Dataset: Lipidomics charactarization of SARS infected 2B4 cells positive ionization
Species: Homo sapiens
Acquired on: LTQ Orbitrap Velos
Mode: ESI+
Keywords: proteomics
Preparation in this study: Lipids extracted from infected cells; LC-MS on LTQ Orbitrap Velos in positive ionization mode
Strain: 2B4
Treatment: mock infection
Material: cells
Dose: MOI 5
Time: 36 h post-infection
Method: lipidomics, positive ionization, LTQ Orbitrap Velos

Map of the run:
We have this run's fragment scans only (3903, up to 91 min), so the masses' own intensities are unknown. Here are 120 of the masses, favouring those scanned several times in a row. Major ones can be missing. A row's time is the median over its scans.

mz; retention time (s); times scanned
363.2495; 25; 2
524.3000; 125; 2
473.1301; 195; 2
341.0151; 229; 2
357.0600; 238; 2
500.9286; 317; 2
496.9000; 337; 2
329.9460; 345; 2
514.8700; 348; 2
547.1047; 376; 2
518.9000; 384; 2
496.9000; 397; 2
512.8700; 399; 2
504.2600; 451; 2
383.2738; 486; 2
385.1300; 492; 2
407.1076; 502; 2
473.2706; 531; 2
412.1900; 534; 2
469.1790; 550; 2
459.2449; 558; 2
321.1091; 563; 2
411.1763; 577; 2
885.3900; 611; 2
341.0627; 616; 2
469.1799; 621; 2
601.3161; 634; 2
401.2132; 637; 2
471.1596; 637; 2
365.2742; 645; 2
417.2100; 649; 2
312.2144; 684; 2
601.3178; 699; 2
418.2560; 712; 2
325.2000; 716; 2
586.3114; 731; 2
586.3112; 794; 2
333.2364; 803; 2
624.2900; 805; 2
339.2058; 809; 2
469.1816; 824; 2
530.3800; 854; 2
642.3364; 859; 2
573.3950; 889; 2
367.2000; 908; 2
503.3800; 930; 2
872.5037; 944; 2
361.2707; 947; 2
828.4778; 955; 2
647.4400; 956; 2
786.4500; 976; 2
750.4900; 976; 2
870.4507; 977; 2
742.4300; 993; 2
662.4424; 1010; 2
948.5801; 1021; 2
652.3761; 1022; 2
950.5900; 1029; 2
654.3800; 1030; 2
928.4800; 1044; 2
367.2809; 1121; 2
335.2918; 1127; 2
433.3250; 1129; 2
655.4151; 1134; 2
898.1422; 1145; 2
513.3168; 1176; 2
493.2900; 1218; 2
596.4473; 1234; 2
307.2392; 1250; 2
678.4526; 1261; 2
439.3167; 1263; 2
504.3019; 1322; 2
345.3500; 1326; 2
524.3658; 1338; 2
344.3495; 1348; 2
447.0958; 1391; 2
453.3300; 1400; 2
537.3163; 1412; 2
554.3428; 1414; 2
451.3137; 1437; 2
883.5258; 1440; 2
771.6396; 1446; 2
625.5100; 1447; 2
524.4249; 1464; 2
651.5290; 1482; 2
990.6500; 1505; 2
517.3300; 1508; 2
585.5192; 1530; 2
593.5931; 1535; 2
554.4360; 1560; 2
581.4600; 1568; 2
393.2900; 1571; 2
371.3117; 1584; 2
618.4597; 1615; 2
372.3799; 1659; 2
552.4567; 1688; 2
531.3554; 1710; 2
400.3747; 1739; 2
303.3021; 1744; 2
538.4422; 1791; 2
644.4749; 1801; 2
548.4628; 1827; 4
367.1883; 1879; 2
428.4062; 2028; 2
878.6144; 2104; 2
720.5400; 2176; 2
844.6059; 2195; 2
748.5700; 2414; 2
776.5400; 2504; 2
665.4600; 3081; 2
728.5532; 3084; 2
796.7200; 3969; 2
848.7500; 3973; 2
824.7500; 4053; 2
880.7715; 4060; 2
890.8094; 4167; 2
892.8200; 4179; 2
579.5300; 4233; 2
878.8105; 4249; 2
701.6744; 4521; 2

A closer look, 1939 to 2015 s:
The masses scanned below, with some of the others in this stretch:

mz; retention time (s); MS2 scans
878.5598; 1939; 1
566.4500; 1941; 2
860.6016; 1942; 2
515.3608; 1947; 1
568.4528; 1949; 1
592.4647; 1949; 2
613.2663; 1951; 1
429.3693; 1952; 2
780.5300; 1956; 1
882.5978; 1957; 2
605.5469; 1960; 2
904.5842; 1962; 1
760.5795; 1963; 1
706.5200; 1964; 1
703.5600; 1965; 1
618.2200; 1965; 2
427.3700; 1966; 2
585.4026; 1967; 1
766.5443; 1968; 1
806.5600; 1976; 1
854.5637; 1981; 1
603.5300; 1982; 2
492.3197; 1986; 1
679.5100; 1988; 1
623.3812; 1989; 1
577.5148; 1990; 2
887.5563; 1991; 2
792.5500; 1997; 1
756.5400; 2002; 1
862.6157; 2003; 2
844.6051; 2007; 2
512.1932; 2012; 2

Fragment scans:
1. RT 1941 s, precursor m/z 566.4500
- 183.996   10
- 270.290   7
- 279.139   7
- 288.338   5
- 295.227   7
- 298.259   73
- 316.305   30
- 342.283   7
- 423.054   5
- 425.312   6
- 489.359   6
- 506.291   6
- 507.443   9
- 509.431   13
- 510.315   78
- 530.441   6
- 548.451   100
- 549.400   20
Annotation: The ion is C30H65NO6P+. This scan alone may not settle the call.

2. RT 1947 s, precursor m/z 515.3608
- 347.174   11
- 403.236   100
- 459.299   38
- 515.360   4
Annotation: [M+H]+ of C32H51O3P; a weak lead is Irgafos 38, CCOP(Oc1c(C)cc(C(C)(C)C)cc1C(C)(C)C)Oc1c(C)cc(C(C)(C)C)cc1C(C)(C)C or something close to it. Class: Benzene and substituted derivatives.
Ranked candidates for C32H51O3P [M+H]+: Irgafos 38, CCOP(Oc1c(C)cc(C(C)(C)C)cc1C(C)(C)C)Oc1c(C)cc(C(C)(C)C)cc1C(C)(C)C, p=0.21 | CCCCOP(Oc1ccc(C(C)(C)C)cc1C(C)(C)C)Oc1ccc(C(C)(C)C)cc1C(C)(C)C (in silico), p=0.07 | tert-butyl bis(2,4-ditert-butylphenyl) phosphite, CC(C)(C)OP(Oc1ccc(C(C)(C)C)cc1C(C)(C)C)Oc1ccc(C(C)(C)C)cc1C(C)(C)C, p=0.07 | other, p=0.65
Peak assignments: 347.174 = C20H28O3P+ (C12H24 lost) | 403.236 = C24H36O3P+ (C8H16 lost) | 459.299 = C28H44O3P+ (C4H8 lost) | 515.360 = C32H52O3P+ (precursor)

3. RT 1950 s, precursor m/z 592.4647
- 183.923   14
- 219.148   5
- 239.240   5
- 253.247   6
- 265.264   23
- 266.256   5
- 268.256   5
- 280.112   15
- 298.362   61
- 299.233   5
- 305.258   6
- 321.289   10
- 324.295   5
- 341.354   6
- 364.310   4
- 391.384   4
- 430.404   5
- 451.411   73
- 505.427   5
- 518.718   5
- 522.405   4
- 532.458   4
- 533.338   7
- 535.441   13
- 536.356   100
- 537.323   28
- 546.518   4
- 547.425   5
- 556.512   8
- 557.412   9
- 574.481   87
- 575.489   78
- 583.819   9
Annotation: The ion is C32H67NO6P+. This scan alone may not settle the call.

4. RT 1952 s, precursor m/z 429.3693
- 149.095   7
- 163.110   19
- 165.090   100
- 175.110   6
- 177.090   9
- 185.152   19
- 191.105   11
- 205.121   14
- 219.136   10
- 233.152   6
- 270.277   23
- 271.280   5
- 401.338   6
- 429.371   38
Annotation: The ion is C29H49O2+. Class: Prenol lipids. This scan alone may not settle the call.
Peak assignments: 149.095 = C10H13O+ | 163.110 = C11H15O+ | 165.090 = C10H13O2+ | 175.110 = C12H15O+ | 177.090 = C11H13O2+ | 185.152 = C11H21O2+ | 191.105 = C12H15O2+ | 205.121 = C13H17O2+ | 219.136 = C14H19O2+ | 233.152 = C15H21O2+ (C14H28 lost) | 401.338 = C27H45O2+ (C2H4 lost) | 429.371 = C29H49O2+ (precursor)

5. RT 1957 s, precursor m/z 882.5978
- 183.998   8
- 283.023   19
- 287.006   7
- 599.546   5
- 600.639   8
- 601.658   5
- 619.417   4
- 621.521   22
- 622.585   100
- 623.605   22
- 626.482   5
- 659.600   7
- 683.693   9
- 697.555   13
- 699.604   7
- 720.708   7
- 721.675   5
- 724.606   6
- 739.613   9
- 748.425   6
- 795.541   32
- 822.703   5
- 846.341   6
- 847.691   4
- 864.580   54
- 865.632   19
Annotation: Ion formula probably C45H89NO13P+. Another ion of the same compound would help confirm this.

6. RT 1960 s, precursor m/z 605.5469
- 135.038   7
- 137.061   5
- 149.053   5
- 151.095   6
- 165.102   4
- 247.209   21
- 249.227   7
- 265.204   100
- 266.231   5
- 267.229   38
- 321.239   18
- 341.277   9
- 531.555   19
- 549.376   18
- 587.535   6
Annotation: The ion is C39H73O4+. This scan alone may not settle the call.

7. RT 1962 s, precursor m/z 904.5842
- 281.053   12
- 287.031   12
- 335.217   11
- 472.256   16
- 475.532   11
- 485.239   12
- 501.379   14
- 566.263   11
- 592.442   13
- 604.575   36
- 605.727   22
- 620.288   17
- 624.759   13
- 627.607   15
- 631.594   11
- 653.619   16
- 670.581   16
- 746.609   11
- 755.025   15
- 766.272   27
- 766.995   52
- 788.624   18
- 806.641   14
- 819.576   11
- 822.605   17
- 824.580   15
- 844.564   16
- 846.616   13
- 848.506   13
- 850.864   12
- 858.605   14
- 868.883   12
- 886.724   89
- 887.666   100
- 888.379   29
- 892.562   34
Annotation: Ion formula probably C47H87NO13P+. Some main peaks are unassigned, so the spectrum may be mixed.

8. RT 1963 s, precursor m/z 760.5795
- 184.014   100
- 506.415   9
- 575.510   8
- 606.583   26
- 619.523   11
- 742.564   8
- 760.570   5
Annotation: Tentatively the lipid PC 34:1 (C42H82NO8P, [M+H]+).
Peak assignments: 184.014 = C7H7NO3P+ | 506.415 = C31H56NO4+ | 575.510 = C34H72O4P+ (C8H11NO4 lost) | 619.523 = C39H71O5+

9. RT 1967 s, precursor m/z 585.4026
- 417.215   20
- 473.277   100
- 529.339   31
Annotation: Ion formula probably C36H58O4P+. Class: Benzene and substituted derivatives.
Peak assignments: 417.215 = C24H34O4P+ (C12H24 lost) | 473.277 = C28H42O4P+ (C8H16 lost) | 529.339 = C32H50O4P+ (C4H8 lost)

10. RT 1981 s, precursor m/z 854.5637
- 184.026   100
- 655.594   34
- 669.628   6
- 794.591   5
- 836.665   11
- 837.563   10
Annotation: Ion formula probably C50H81NO8P+. This scan alone may not settle the call.
Peak assignments: 184.026 = C8H9O3P+• | 669.628 = C49H81+ (CNO8P lost)

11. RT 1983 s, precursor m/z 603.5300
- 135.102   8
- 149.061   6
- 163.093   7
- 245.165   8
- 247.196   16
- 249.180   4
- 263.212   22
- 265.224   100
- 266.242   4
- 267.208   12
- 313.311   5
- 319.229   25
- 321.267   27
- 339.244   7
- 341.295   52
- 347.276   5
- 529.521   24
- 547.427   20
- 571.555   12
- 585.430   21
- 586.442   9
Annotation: The ion is C39H71O4+. This scan alone may not settle the call.

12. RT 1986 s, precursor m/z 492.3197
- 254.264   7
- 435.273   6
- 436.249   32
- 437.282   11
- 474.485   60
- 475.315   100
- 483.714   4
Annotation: Ion formula probably C28H47NO4P+. Another ion of the same compound would help confirm this. Some main peaks are unassigned, so the spectrum may be mixed.

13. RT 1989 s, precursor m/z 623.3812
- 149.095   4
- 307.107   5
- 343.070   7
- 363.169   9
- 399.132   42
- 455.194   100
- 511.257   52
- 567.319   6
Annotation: Tentative formulas, best first: C38H56O5P+ 0.30. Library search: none.

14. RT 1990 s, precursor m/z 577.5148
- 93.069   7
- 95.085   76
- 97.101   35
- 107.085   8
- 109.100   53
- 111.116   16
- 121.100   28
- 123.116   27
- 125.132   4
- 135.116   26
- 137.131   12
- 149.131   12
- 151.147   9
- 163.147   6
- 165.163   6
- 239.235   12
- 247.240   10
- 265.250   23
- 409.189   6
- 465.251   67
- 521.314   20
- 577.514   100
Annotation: C37H69O4+; most likely C37H70O5 as [M+H-H2O]+. No structure assigned. Class: Glycerolipids.
Peak assignments: 93.069 = C7H9+ | 95.085 = C7H11+ | 97.101 = C7H13+ | 107.085 = C8H11+ | 109.100 = C8H13+ | 111.116 = C8H15+ | 121.100 = C9H13+ | 123.116 = C9H15+ | 125.132 = C9H17+ | 135.116 = C10H15+ | 137.131 = C10H17+ | 149.131 = C11H17+ | 151.147 = C11H19+ | 163.147 = C12H19+ | 165.163 = C12H21+ | 239.235 = C16H31O+ | 247.240 = C18H31+ | 265.250 = C18H33O+ | 577.514 = C37H69O4+ (precursor)

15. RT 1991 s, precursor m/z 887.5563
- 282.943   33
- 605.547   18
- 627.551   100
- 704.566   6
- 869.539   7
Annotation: C45H85NaO13P+; most likely C45H85O13P as [M+Na]+. No structure assigned. Class: Glycerophospholipids. This scan alone may not settle the call.
Peak assignments: 605.547 = C39H73O4+ | 627.551 = C38H75O6+

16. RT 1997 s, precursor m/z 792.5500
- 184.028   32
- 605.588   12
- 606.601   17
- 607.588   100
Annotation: Ion formula probably C45H79NO8P+. This scan alone may not settle the call.

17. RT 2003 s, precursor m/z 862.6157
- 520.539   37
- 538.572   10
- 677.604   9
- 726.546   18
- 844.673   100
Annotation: Ion formula probably C46H88NO13+. This scan alone may not settle the call. Some main peaks are unassigned, so the spectrum may be mixed.

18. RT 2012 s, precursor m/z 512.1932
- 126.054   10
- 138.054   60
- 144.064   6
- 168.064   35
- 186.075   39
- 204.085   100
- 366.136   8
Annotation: [M+H-H2O]+ of C20H35NO15; a weak lead is globo-H, CC(=O)NC1C(O)OC(CO)C(O)C1OC1OC(CO)C(O)C(O)C1OC1OC(C)C(O)C(O)C1O or something close to it. Class: Organooxygen compounds.
Ranked candidates for C20H35NO15 [M+H-H2O]+: globo-H, CC(=O)NC1C(O)OC(CO)C(O)C1OC1OC(CO)C(O)C(O)C1OC1OC(C)C(O)C(O)C1O, p=0.27 | Glycan Le-X Trisaccharide, CC(=O)NC1C(O)OC(CO)C(OC2OC(CO)C(O)C(O)C2O)C1OC1OC(C)C(O)C(O)C1O, p=0.08 | Glycan Le-A Trisaccharide, CC(=O)NC1C(O)OC(CO)C(OC2OC(C)C(O)C(O)C2O)C1OC1OC(CO)C(O)C(O)C1O, p=0.06 | other, p=0.59
Peak assignments: 126.054 = C6H8NO2+ | 138.054 = C7H8NO2+ | 144.064 = C6H10NO3+ | 168.064 = C8H10NO3+ | 186.075 = C8H12NO4+ | 204.085 = C8H14NO5+ | 366.136 = C14H24NO10+ (C6H10O4 lost)

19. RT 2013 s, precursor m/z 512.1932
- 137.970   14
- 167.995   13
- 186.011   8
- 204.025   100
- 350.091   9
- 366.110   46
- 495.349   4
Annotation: [M+H-H2O]+ of C20H35NO15; a weak lead is globo-H, CC(=O)NC1C(O)OC(CO)C(O)C1OC1OC(CO)C(O)C(O)C1OC1OC(C)C(O)C(O)C1O or something close to it. Class: Organooxygen compounds. This scan alone may not settle the call.
Ranked candidates for C20H35NO15 [M+H-H2O]+: globo-H, CC(=O)NC1C(O)OC(CO)C(O)C1OC1OC(CO)C(O)C(O)C1OC1OC(C)C(O)C(O)C1O, p=0.28 | Glycan Le-X Trisaccharide, CC(=O)NC1C(O)OC(CO)C(OC2OC(CO)C(O)C(O)C2O)C1OC1OC(C)C(O)C(O)C1O, p=0.07 | Glycan Le-A Trisaccharide, CC(=O)NC1C(O)OC(CO)C(OC2OC(C)C(O)C(O)C2O)C1OC1OC(CO)C(O)C(O)C1O, p=0.05 | other, p=0.60
Peak assignments: 204.025 = C7H8O7+• | 350.091 = C9H20NO13+ (C11H14O lost)

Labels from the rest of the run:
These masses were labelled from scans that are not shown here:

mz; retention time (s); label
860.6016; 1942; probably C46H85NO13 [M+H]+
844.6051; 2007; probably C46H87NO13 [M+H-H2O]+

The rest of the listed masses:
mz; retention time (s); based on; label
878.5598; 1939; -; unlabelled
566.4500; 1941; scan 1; probably C30H65NO6P+
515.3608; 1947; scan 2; tentatively Irgafos 38 or an isomer, C32H51O3P [M+H]+, usually a lab contaminant
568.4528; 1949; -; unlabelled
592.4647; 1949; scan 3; probably C32H67NO6P+
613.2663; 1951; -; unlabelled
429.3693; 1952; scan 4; probably C29H49O2+
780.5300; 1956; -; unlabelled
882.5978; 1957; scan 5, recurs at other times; tentatively C45H89NO13P+ (perhaps background, or a peak's tail)
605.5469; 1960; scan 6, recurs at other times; probably C39H73O4+ (perhaps background, or a peak's tail)
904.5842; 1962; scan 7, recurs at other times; tentatively C47H87NO13P+ (the spectrum may be mixed) (perhaps background, or a peak's tail)
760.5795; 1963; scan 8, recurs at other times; tentatively PC 34:1, C42H82NO8P [M+H]+ (perhaps background, or a peak's tail)
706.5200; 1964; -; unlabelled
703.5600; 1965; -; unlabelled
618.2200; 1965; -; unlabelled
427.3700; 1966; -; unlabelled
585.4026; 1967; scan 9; tentatively C36H58O4P+
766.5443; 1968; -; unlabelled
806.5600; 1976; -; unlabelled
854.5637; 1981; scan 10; tentatively C50H81NO8P+
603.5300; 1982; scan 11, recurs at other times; probably C39H71O4+ (perhaps background, or a peak's tail)
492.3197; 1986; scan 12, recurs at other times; tentatively C28H47NO4P+ (the spectrum may be mixed) (perhaps background, or a peak's tail)
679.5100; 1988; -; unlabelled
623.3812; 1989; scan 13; unlabelled
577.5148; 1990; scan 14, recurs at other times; probably C37H70O5 [M+H-H2O]+ (perhaps background, or a peak's tail)
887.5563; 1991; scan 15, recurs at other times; probably C45H85O13P [M+Na]+ (perhaps background, or a peak's tail)
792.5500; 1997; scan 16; tentatively C45H79NO8P+
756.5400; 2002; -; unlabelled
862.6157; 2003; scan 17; tentatively C46H88NO13+ (the spectrum may be mixed)
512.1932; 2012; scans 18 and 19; tentatively globo-H or an isomer, C20H35NO15 [M+H-H2O]+